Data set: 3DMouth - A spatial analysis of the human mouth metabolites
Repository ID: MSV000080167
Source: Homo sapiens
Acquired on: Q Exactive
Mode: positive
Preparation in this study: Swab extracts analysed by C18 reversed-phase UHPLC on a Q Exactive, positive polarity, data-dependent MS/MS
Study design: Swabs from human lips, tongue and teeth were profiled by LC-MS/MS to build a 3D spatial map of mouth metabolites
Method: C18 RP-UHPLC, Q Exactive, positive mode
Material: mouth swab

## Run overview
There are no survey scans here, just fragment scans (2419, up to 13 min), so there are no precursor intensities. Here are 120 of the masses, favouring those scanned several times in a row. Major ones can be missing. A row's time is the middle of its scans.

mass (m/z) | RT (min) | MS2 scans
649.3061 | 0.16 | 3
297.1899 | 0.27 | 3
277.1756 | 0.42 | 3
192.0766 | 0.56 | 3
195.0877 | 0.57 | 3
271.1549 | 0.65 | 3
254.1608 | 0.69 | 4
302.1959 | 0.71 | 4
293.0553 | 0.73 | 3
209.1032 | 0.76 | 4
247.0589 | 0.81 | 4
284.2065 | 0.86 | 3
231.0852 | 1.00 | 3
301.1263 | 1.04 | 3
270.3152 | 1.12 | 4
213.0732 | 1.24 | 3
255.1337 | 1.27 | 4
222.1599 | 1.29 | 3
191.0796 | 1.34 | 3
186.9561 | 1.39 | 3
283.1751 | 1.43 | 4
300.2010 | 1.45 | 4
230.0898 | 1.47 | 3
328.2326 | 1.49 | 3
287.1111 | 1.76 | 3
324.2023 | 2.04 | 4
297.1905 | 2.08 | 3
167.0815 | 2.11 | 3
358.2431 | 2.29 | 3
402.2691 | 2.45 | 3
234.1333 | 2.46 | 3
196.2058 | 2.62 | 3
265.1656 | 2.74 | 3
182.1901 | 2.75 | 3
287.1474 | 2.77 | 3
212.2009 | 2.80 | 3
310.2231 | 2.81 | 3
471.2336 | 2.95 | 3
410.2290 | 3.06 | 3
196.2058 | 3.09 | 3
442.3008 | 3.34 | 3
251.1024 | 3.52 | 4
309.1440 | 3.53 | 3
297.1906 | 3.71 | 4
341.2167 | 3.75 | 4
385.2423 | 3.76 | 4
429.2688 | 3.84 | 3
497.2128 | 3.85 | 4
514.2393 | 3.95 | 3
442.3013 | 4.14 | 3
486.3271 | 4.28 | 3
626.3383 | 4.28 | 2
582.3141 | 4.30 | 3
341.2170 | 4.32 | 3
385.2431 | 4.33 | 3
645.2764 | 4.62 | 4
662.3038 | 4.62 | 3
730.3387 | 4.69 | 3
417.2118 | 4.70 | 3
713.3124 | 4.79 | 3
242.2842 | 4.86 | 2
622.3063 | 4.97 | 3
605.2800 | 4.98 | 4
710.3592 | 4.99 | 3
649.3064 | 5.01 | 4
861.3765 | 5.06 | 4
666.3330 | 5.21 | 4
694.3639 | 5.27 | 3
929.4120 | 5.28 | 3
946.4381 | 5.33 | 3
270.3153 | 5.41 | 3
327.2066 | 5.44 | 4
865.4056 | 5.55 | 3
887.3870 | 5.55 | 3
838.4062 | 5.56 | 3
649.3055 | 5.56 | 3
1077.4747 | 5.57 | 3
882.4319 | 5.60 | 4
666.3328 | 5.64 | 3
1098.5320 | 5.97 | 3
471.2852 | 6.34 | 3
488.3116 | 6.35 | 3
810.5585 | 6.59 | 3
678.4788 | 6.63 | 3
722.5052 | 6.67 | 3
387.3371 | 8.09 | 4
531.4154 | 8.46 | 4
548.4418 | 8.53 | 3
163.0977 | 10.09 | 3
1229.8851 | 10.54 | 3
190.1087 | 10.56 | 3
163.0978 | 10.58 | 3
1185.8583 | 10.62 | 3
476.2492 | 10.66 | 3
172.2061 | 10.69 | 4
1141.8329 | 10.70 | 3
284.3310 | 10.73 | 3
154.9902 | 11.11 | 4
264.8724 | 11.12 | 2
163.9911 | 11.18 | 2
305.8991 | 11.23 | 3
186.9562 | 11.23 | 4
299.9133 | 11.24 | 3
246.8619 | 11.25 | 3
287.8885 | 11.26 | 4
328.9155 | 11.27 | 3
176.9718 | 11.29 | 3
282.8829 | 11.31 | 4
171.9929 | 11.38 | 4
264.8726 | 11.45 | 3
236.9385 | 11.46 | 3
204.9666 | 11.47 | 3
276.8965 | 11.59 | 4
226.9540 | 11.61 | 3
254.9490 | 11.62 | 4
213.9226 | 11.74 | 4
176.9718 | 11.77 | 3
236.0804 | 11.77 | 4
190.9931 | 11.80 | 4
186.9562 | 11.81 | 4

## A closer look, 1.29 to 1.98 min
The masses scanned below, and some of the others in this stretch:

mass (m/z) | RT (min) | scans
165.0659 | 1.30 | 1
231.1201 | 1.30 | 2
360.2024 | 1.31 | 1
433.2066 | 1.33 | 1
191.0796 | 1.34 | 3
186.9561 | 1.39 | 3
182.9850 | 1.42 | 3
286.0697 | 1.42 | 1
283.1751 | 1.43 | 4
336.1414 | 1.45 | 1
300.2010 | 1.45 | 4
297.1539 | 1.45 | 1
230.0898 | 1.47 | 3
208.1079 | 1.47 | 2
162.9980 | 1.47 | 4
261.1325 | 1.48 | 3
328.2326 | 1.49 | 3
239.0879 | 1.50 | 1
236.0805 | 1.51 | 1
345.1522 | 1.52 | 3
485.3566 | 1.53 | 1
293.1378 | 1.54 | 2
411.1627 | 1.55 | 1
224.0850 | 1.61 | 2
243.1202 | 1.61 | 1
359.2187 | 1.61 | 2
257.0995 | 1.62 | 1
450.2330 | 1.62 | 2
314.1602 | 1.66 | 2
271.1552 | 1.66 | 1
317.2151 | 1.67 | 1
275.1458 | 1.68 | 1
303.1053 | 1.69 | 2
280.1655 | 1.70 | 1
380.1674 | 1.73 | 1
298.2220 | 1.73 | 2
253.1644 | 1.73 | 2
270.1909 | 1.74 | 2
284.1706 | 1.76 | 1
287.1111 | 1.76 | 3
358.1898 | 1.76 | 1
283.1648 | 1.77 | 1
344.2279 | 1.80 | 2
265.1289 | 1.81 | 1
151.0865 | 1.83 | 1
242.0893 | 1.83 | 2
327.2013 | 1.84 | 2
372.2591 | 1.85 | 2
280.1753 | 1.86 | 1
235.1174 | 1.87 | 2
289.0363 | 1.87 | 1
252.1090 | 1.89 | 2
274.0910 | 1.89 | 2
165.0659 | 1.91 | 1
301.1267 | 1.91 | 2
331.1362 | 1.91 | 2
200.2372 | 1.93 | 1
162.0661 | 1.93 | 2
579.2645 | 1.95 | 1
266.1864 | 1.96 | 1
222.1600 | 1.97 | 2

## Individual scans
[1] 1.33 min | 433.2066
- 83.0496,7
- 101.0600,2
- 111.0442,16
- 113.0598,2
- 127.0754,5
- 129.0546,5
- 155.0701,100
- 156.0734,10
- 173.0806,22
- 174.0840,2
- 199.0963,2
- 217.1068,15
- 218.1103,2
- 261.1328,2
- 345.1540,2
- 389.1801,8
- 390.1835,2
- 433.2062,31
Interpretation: Tentatively 1,4,7,14,17,20-hexaoxacyclohexacosane-8,13,21,26-tetrone, O=C1CCCCC(=O)OCCOCCOC(=O)CCCCC(=O)OCCOCCO1 (C20H32O10, [M+H]+). Confidence 0.67.
Annotated peaks: 433.2062: C20H33O10+ (precursor); 389.1801: C18H29O9+; 129.0546: C6H9O3+; 127.0754: C7H11O2+; 111.0442: C6H7O2+; 83.0496: C5H7O+
Ranked candidates for C20H32O10 [M+H]+: 1,4,7,14,17,20-hexaoxacyclohexacosane-8,13,21,26-tetrone, O=C1CCCCC(=O)OCCOCCOC(=O)CCCCC(=O)OCCOCCO1 (0.67); something else (0.33)

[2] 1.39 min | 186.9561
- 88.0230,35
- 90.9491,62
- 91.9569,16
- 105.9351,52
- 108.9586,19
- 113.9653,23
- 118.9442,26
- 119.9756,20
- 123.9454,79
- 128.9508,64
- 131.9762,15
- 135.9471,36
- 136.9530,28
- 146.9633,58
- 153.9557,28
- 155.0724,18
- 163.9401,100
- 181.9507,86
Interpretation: Reads as inorganic or metal-containing ion. Confidence 0.80.

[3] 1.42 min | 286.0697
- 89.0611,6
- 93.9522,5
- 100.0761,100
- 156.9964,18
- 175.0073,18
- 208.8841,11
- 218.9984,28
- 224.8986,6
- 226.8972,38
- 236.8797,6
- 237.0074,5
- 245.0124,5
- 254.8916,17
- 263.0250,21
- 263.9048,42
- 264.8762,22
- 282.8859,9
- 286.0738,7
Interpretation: Reads as inorganic or metal-containing ion. This scan alone may not settle the call. Confidence 0.77.

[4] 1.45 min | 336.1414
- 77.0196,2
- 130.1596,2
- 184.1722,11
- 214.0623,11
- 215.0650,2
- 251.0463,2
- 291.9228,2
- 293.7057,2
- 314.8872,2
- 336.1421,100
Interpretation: Tentative composition C16H19N5NaO2+. This scan alone may not settle the call.

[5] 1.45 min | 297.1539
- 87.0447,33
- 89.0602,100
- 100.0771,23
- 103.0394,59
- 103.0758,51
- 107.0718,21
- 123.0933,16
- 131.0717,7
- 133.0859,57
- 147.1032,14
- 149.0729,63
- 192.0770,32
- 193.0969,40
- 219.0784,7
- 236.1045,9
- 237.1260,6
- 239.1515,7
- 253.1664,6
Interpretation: Ion C12H25O8+, likely [M+H]+ of C12H24O8; structure open. Confidence 0.90.
Annotated peaks: 253.1664: C11H25O6+; 239.1515: C10H23O6+; 147.1032: C7H15O3+; 131.0717: C6H11O3+; 107.0718: C4H11O3+; 103.0758: C5H11O2+; 103.0394: C4H7O3+; 89.0602: C4H9O2+; 87.0447: C4H7O2+

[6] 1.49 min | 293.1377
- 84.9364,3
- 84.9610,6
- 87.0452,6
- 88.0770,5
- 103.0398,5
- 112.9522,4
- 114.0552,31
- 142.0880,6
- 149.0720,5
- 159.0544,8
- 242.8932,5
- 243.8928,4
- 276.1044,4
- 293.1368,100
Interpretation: Ion C15H18N4NaO+, likely [M+Na]+ of C15H18N4O; structure open. Another ion of the same compound would help confirm this. Confidence 0.71.
Annotated peaks: 293.1368: C15H18N4NaO+ (precursor); 149.0720: C8H9N2O+; 88.0770: C4H10NO+

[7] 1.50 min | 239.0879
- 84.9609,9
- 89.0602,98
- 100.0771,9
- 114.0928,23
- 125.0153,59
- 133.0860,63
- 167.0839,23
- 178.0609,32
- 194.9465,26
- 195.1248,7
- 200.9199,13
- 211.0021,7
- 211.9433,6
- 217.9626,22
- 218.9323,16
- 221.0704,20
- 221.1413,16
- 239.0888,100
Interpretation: Ion formula C10H16NaO5+; adduct and structure open. Another ion of the same compound would help confirm this.

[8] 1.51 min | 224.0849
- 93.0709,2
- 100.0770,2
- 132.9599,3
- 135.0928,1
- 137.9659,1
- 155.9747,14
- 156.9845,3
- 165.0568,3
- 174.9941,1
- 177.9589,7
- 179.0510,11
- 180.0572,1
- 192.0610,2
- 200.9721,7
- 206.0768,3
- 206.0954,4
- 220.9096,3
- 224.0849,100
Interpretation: Reads as calcium adduct ion (CaC8H21O2Cl+). Confidence 0.52.

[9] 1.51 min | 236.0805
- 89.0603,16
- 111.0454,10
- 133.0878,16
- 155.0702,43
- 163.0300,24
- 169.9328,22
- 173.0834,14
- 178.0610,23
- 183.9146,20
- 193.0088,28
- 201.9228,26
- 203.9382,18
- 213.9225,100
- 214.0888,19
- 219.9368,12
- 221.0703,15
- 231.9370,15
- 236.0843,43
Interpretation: Low-mass fragments fit 89.0603 C4H9O2+. No formula scored well. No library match.

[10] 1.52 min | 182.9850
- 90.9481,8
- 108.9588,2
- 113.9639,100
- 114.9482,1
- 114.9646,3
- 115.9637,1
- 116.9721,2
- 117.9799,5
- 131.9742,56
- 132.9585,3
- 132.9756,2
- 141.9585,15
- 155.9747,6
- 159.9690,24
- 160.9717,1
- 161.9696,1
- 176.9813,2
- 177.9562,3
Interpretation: Reads as inorganic or metal-containing ion. Confidence 0.80.

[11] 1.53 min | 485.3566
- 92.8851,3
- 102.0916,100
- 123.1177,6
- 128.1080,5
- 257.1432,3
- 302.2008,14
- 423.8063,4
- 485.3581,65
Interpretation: [M+H]+ of C26H48N2O6, probably CC1(C)CC(OC(=O)CCC(=O)OC2CC(C)(C)N(CCO)C(C)(C)C2)CC(C)(C)N1CCO. Confidence 0.71.
Annotated peaks: 485.3581: C26H49N2O6+ (precursor); 128.1080: C7H14NO+; 123.1177: C9H15+; 102.0916: C5H12NO+
Ranked candidates for C26H48N2O6 [M+H]+: CC1(C)CC(OC(=O)CCC(=O)OC2CC(C)(C)N(CCO)C(C)(C)C2)CC(C)(C)N1CCO (0.71); CCON1C(C)(C)CC(OC(=O)CCC(=O)OC2CC(C)(C)N(OCC)C(C)(C)C2)CC1(C)C (0.04); something else (0.25)

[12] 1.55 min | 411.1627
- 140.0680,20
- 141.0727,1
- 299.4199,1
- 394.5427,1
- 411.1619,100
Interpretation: Ion formula C18H28NaO9+; adduct and structure open. Another ion of the same compound would help confirm this.

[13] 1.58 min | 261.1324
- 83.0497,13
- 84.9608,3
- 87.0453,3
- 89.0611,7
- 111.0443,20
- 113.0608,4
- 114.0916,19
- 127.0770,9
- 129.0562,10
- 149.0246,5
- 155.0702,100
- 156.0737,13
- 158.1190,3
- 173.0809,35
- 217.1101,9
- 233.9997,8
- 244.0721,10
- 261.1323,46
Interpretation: Reads as magnesium adduct ion (MgC12H19N3O2+). Confidence 0.65.

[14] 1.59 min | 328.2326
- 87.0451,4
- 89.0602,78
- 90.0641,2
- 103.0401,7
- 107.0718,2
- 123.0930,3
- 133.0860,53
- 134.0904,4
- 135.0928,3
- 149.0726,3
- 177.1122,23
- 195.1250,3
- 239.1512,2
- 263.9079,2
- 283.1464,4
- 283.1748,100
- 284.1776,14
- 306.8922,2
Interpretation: Tentatively CCOCCOCCOCCOCCOCCOCCO (C14H30O7, [M+NH4]+). Confidence 0.61.
Annotated peaks: 283.1748: C12H27O7+; 177.1122: C8H17O4+; 103.0401: C4H7O3+; 89.0602: C4H9O2+; 87.0451: C4H7O2+
Ranked candidates for C14H30O7 [M+NH4]+: CCOCCOCCOCCOCCOCCOCCO (0.61); something else (0.39)

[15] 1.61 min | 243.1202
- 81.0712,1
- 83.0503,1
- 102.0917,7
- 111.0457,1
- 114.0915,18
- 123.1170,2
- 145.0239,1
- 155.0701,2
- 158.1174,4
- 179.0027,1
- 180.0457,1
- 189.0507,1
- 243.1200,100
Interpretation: Ion formula C10H20NaO5+; adduct and structure open. Another ion of the same compound would help confirm this.

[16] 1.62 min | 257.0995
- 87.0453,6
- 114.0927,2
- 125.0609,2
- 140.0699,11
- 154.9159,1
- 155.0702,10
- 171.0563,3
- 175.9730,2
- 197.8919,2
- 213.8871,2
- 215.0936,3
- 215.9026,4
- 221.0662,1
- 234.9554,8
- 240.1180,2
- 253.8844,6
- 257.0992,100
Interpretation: Ion formula C10H18NaO6+; adduct and structure open. Another ion of the same compound would help confirm this.

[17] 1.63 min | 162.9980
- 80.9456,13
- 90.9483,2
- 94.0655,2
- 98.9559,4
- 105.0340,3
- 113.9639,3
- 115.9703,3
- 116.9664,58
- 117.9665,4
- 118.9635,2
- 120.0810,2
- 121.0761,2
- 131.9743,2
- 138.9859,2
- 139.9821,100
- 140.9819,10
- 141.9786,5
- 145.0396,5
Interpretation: Reads as inorganic or metal-containing ion. Confidence 0.80.

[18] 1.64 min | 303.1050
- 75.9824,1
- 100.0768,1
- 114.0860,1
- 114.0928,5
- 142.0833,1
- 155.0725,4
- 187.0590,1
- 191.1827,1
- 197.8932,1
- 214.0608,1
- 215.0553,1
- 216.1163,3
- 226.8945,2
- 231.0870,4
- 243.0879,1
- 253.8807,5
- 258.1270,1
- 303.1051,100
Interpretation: Tentative composition C11H20NaO8+. This scan alone may not settle the call.

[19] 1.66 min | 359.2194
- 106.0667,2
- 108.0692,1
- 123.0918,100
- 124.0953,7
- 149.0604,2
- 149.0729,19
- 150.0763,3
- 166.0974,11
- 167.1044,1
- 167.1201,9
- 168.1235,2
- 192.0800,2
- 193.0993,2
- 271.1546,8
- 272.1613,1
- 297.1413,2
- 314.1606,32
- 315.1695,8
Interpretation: Tentative composition C18H27N6O2+. Confidence 0.65.
Annotated peaks: 314.1606: C16H20N5O2+; 271.1546: C15H19N4O+; 167.1201: C9H15N2O+; 166.0974: C8H12N3O+; 149.0729: C8H9N2O+; 123.0918: C7H11N2+

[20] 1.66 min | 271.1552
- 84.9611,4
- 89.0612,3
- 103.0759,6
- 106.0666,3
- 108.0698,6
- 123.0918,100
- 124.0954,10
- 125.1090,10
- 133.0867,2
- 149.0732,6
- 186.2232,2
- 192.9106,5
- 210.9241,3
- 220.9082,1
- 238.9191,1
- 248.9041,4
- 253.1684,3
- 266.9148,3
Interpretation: Ion C15H19N4O+, likely [M+H]+ of C15H18N4O; structure open. Confidence 0.85.
Annotated peaks: 149.0732: C8H9N2O+; 125.1090: C7H13N2+; 123.0918: C7H11N2+
Ranked candidates for C15H18N4O [M+H]+: 1,3-bis(5-amino-2-methylphenyl)urea, Cc1ccc(N)cc1NC(=O)Nc1cc(N)ccc1C (0.32); 1,3-bis(3-amino-4-methylphenyl)urea, Cc1ccc(NC(=O)Nc2ccc(C)c(N)c2)cc1N (0.12); something else (0.56)

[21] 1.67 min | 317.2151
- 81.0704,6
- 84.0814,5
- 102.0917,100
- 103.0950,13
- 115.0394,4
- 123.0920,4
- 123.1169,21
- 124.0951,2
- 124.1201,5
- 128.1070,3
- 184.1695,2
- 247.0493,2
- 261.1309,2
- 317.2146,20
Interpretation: Ion C16H30NO5+, likely [M+H]+ of C16H29NO5; structure open. What was isolated is the M+1 isotope of that ion. Confidence 0.84.

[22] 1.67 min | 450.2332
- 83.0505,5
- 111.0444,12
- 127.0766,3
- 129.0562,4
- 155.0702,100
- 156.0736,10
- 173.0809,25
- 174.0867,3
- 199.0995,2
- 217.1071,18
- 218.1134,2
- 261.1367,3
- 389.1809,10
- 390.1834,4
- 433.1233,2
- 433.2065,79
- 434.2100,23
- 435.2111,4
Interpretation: [M+NH4]+ of C20H32O10, probably 1,4,7,14,17,20-hexaoxacyclohexacosane-8,13,21,26-tetrone, O=C1CCCCC(=O)OCCOCCOC(=O)CCCCC(=O)OCCOCCO1. Confidence 0.74. Class: Carboxylic acids and derivatives.
Annotated peaks: 433.2065: C20H33O10+; 389.1809: C18H29O9+; 111.0444: C6H7O2+; 83.0505: C5H7O+
Ranked candidates for C20H32O10 [M+NH4]+: 1,4,7,14,17,20-hexaoxacyclohexacosane-8,13,21,26-tetrone, O=C1CCCCC(=O)OCCOCCOC(=O)CCCCC(=O)OCCOCCO1 (0.74); something else (0.26)

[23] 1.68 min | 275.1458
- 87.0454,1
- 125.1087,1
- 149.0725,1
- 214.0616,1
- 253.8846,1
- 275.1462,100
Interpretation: Ion formula C11H24NaO6+; adduct and structure open. Another ion of the same compound would help confirm this.

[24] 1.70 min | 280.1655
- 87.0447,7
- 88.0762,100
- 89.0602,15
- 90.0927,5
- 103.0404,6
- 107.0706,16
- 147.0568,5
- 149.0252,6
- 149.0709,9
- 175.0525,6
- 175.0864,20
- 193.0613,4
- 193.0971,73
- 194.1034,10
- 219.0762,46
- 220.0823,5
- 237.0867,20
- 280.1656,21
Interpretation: Tentative composition C14H22N3O3+. Confidence 0.52.
Annotated peaks: 280.1656: C14H22N3O3+ (precursor); 193.0971: C10H13N2O2+; 193.0613: C9H9N2O3+; 175.0864: C10H11N2O+; 149.0709: C8H9N2O+; 149.0252: C8H5O3+; 147.0568: C8H7N2O+; 107.0706: C4H11O3+; 103.0404: C4H7O3+; 90.0927: C4H12NO+; 88.0762: C4H10NO+; 87.0447: C4H7O2+

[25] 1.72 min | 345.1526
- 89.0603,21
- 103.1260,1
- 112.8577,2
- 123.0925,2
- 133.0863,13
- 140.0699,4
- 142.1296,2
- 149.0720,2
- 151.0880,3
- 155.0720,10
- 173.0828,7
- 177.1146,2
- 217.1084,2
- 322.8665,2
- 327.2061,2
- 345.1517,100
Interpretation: Ion formula C16H25O8+; adduct and structure open. This scan alone may not settle the call. Confidence 0.93.
Annotated peaks: 345.1517: C16H25O8+ (precursor); 177.1146: C8H17O4+; 89.0603: C4H9O2+

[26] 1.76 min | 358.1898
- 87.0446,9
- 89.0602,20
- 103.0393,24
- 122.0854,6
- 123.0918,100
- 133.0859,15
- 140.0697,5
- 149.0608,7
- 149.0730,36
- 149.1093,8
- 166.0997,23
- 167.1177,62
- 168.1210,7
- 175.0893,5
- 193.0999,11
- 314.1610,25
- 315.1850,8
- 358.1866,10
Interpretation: Ion C18H24N5O3+, likely [M+H]+ of C18H23N5O3; structure open. This scan alone may not settle the call. Confidence 0.80.
Annotated peaks: 358.1866: C18H24N5O3+ (precursor); 315.1850: C17H23N4O2+; 314.1610: C16H20N5O2+; 167.1177: C9H15N2O+; 149.1093: C9H13N2+; 149.0730: C8H9N2O+; 149.0608: C9H9O2+; 123.0918: C7H11N2+; 103.0393: C4H7O3+; 87.0446: C4H7O2+

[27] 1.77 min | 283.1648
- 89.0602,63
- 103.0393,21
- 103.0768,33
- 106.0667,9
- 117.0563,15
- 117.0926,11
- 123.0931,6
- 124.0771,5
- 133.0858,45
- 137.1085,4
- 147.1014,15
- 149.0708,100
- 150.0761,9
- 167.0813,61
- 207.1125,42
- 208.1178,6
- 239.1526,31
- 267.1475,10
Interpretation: Tentative composition C14H23N2O4+. Confidence 0.53.
Annotated peaks: 207.1125: C11H15N2O2+; 167.0813: C8H11N2O2+; 149.0708: C8H9N2O+; 147.1014: C7H15O3+; 124.0771: C7H10NO+; 123.0931: C7H11N2+; 117.0926: C6H13O2+; 117.0563: C5H9O3+; 106.0667: C7H8N+; 103.0768: C5H11O2+; 103.0393: C4H7O3+

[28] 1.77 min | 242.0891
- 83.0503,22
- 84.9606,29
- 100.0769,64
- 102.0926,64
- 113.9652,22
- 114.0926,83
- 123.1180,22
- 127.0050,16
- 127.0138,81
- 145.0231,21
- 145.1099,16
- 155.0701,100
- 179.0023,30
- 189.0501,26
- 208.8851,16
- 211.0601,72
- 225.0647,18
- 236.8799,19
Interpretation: Ion formula C11H13N3NaO2+; adduct and structure open. Another ion of the same compound would help confirm this.

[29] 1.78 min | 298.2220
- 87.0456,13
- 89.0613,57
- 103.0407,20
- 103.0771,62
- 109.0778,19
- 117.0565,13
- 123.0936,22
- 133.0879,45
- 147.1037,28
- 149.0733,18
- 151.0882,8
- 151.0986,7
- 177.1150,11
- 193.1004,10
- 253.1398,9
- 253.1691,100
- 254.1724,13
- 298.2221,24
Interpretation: Tentative composition C13H32NO6+. Confidence 0.57.
Annotated peaks: 298.2221: C13H32NO6+ (precursor); 151.0986: C6H15O4+; 147.1037: C7H15O3+; 117.0565: C5H9O3+; 103.0771: C5H11O2+; 103.0407: C4H7O3+; 89.0613: C4H9O2+; 87.0456: C4H7O2+

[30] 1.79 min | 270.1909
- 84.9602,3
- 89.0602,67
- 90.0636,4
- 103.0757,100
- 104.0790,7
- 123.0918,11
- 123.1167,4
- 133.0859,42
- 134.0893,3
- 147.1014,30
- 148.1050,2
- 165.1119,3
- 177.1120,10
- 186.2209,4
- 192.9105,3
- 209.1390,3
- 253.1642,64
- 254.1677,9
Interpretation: [M+NH4]+ of C11H24O6: 2,5,8,11,14-Pentaoxahexadecan-16-ol, COCCOCCOCCOCCOCCO. Confidence 0.94. Class: Organooxygen compounds.
Annotated peaks: 253.1642: C11H25O6+; 177.1120: C8H17O4+; 147.1014: C7H15O3+ from *CCOCCOCCOC; 123.1167: C9H15+; 103.0757: C5H11O2+ from *CCOCCOC; 89.0602: C4H9O2+
Ranked candidates for C11H24O6 [M+NH4]+: 2,5,8,11,14-Pentaoxahexadecan-16-ol, COCCOCCOCCOCCOCCO (0.94); something else (0.06)

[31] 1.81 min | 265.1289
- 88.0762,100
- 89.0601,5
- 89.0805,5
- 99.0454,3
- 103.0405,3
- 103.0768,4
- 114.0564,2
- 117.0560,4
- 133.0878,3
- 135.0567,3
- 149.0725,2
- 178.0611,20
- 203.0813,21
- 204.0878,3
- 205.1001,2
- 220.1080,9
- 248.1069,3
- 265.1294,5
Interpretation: Ion C12H17N4O3+, likely [M+H]+ of C12H16N4O3; structure open. Confidence 0.87.
Annotated peaks: 265.1294: C12H17N4O3+ (precursor); 220.1080: C11H14N3O2+; 203.0813: C11H11N2O2+; 178.0611: C8H8N3O2+; 88.0762: C4H10NO+
Ranked candidates for C12H16N4O3 [M+H]+: NC(=O)Nc1cccc(NC(=O)N2CCOCC2)c1 (in silico) (0.10); NC(=O)Nc1ccc(NC(=O)N2CCOCC2)cc1 (in silico) (0.03); something else (0.87)

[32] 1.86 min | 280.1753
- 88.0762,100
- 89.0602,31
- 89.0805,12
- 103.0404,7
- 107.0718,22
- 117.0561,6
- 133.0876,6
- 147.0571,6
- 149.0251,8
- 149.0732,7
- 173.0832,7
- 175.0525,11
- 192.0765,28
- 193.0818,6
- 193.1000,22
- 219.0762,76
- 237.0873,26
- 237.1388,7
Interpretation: Tentative composition C12H26NO6+. This scan alone may not settle the call.

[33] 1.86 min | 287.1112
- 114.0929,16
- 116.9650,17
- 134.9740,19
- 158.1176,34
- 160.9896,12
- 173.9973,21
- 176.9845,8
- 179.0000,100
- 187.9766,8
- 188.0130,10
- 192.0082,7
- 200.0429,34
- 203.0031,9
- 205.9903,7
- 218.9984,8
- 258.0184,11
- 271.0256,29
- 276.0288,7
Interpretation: Comes out with scan 31, and together they fit one molecule, C12H16N4O3, as [M+H]+ there and [M+Na]+ here. The ion is then C12H16N4NaO3+.

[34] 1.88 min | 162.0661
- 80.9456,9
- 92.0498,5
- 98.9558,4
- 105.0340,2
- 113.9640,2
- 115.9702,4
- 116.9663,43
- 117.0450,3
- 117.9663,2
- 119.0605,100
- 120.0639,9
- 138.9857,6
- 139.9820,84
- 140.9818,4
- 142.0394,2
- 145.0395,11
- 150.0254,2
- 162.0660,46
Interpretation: Ion C8H8N3O+, likely [M+H]+ of C8H7N3O; structure open.

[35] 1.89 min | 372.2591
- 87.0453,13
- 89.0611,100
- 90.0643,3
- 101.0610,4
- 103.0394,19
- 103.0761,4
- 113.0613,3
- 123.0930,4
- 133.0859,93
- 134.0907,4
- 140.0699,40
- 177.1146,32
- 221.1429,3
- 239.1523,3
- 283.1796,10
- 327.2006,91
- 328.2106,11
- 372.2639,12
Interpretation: Tentative composition C16H38NO8+. Confidence 0.87. Class: Organooxygen compounds.
Annotated peaks: 372.2639: C16H38NO8+ (precursor); 327.2006: C14H31O8+; 103.0394: C4H7O3+; 89.0611: C4H9O2+; 87.0453: C4H7O2+

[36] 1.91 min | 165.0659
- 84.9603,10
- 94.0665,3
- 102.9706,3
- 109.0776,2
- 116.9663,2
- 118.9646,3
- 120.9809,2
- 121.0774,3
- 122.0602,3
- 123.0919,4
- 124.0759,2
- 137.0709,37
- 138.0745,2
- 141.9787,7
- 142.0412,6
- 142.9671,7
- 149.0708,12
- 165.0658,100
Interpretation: Tentative composition C8H9N2O2+.

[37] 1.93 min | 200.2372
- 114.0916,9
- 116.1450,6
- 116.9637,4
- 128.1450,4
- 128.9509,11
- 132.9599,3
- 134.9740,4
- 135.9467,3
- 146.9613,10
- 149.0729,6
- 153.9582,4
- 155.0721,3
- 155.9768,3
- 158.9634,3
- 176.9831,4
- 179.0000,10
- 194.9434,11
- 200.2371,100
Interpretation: Tentative composition C13H30N+.

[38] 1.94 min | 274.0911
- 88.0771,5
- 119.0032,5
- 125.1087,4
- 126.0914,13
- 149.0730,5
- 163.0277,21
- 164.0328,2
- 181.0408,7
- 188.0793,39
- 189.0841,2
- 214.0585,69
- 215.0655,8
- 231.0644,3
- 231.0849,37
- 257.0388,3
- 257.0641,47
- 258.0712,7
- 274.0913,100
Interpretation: Tentative composition C10H13N5NaO3+. Confidence 0.59.
Annotated peaks: 274.0913: C10H13N5NaO3+ (precursor); 257.0641: C10H10N4NaO3+; 231.0849: C9H12N4NaO2+; 214.0585: C9H9N3NaO2+; 149.0730: C8H9N2O+; 126.0914: C7H12NO+; 125.1087: C7H13N2+; 88.0771: C4H10NO+

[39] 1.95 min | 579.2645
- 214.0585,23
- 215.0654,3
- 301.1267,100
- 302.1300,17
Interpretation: Ion C26H36N8NaO6+, likely [2M+Na]+ of C13H18N4O3; structure open. Another ion of the same compound would help confirm this. Confidence 0.75.

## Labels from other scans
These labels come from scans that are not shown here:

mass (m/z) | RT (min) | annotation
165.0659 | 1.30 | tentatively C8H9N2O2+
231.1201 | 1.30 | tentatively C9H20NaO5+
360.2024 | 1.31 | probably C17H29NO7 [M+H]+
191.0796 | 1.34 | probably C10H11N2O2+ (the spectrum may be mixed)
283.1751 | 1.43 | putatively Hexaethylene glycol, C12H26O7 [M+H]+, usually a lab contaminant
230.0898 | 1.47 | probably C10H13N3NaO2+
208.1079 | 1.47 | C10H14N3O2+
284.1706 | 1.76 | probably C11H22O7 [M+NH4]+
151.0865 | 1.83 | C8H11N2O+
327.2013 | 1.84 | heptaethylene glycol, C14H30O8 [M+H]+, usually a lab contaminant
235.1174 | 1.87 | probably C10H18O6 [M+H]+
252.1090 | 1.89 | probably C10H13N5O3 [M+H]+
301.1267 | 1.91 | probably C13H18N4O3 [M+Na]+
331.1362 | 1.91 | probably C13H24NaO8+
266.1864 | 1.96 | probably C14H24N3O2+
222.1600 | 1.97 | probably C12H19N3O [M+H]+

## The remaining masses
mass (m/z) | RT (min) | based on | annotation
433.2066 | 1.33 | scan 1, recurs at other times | tentatively 1,4,7,14,17,20-hexaoxacyclohexacosane-8,13,21,26-tetrone, C20H32O10 [M+H]+, usually a lab contaminant (perhaps background, or a peak's tail)
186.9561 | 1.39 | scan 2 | probably an inorganic or metal-containing ion
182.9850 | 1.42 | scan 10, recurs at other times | probably an inorganic or metal-containing ion (perhaps background, or a peak's tail)
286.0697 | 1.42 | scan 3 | probably an inorganic or metal-containing ion
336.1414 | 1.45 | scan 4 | tentatively C16H19N5NaO2+
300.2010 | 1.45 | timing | probably [M+NH4]+ of the molecule that gives 283.1751 (putatively Hexaethylene glycol), usually a lab contaminant
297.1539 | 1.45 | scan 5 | probably C12H24O8 [M+H]+
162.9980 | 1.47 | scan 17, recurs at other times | probably an inorganic or metal-containing ion (perhaps background, or a peak's tail)
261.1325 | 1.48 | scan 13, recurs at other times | probably a magnesium adduct ion (perhaps background, or a peak's tail)
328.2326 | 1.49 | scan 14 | tentatively CCOCCOCCOCCOCCOCCOCCO, C14H30O7 [M+NH4]+, usually a lab contaminant
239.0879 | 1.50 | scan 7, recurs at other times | probably C10H16NaO5+ (perhaps background, or a peak's tail)
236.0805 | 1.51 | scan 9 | unknown
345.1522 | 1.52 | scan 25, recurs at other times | probably C16H25O8+ (perhaps background, or a peak's tail)
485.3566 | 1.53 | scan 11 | likely CC1(C)CC(OC(=O)CCC(=O)OC2CC(C)(C)N(CCO)C(C)(C)C2)CC(C)(C)N1CCO, C26H48N2O6 [M+H]+, usually a lab contaminant
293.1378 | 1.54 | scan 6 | probably C15H18N4O [M+Na]+
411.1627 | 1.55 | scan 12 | probably C18H28NaO9+
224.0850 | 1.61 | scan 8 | probably a calcium adduct ion
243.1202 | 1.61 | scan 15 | probably C10H20NaO5+
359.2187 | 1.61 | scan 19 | tentatively C18H27N6O2+
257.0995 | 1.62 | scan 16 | probably C10H18NaO6+
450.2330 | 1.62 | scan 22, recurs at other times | likely 1,4,7,14,17,20-hexaoxacyclohexacosane-8,13,21,26-tetrone, C20H32O10 [M+NH4]+, usually a lab contaminant (perhaps background, or a peak's tail)
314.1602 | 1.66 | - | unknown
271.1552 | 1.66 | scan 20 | probably C15H18N4O [M+H]+
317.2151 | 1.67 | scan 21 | perhaps an isotope peak of C16H30NO5+
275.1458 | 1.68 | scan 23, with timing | probably [M+Na]+ of the molecule that gives 270.1909 (2,5,8,11,14-Pentaoxahexadecan-16-ol), usually a lab contaminant
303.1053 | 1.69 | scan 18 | tentatively C11H20NaO8+
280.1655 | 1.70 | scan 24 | tentatively C14H22N3O3+
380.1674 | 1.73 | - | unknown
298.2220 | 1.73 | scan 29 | tentatively C13H32NO6+, in a PEG-type series, so probably a contaminant
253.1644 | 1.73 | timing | probably [M+H]+ of the molecule that gives 270.1909 (2,5,8,11,14-Pentaoxahexadecan-16-ol), usually a lab contaminant
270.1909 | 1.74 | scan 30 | 2,5,8,11,14-Pentaoxahexadecan-16-ol, C11H24O6 [M+NH4]+, usually a lab contaminant
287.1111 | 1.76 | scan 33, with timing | probably [M+Na]+ of the molecule that gives 265.1289 (C12H16N4O3)
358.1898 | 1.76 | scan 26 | probably C18H23N5O3 [M+H]+
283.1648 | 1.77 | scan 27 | tentatively C14H23N2O4+
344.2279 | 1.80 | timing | probably [M+NH4]+ of the molecule that gives 327.2013 (heptaethylene glycol), usually a lab contaminant
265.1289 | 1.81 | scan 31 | probably C12H16N4O3 [M+H]+
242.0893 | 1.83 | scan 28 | probably C11H13N3NaO2+
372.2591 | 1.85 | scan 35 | tentatively C16H38NO8+
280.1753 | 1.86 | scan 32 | tentatively C12H26NO6+
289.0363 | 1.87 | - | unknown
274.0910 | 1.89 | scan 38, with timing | probably [M+Na]+ of the molecule that gives 252.1090 (C10H13N5O3)
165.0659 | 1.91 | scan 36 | tentatively C8H9N2O2+
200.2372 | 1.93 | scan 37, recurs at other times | tentatively C13H30N+ (perhaps background, or a peak's tail)
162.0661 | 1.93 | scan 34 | probably C8H7N3O [M+H]+
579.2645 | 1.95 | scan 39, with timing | probably [2M+Na]+ of the molecule that gives 301.1267 (C13H18N4O3)

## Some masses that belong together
- At 1.43 min, 2 masses probably come from one molecule, putatively Hexaethylene glycol (C12H26O7), usually a lab contaminant: 283.1751 [M+H]+ and 300.2010 [M+NH4]+.
- At 1.74 min, 3 masses probably come from one molecule, 2,5,8,11,14-Pentaoxahexadecan-16-ol (C11H24O6), usually a lab contaminant: 270.1909 [M+NH4]+, 253.1644 [M+H]+ and 275.1458 [M+Na]+.
- At 1.81 min, 2 masses probably come from one molecule, C12H16N4O3: 265.1289 [M+H]+ and 287.1111 [M+Na]+.
- At 1.84 min, 2 masses probably come from one molecule, heptaethylene glycol (C14H30O8), usually a lab contaminant: 327.2013 [M+H]+ and 344.2279 [M+NH4]+.
- At 1.89 min, 2 masses probably come from one molecule, C10H13N5O3: 252.1090 [M+H]+ and 274.0910 [M+Na]+.
- At 1.91 min, 2 masses probably come from one molecule, C13H18N4O3: 301.1267 [M+Na]+ and 579.2645 [2M+Na]+.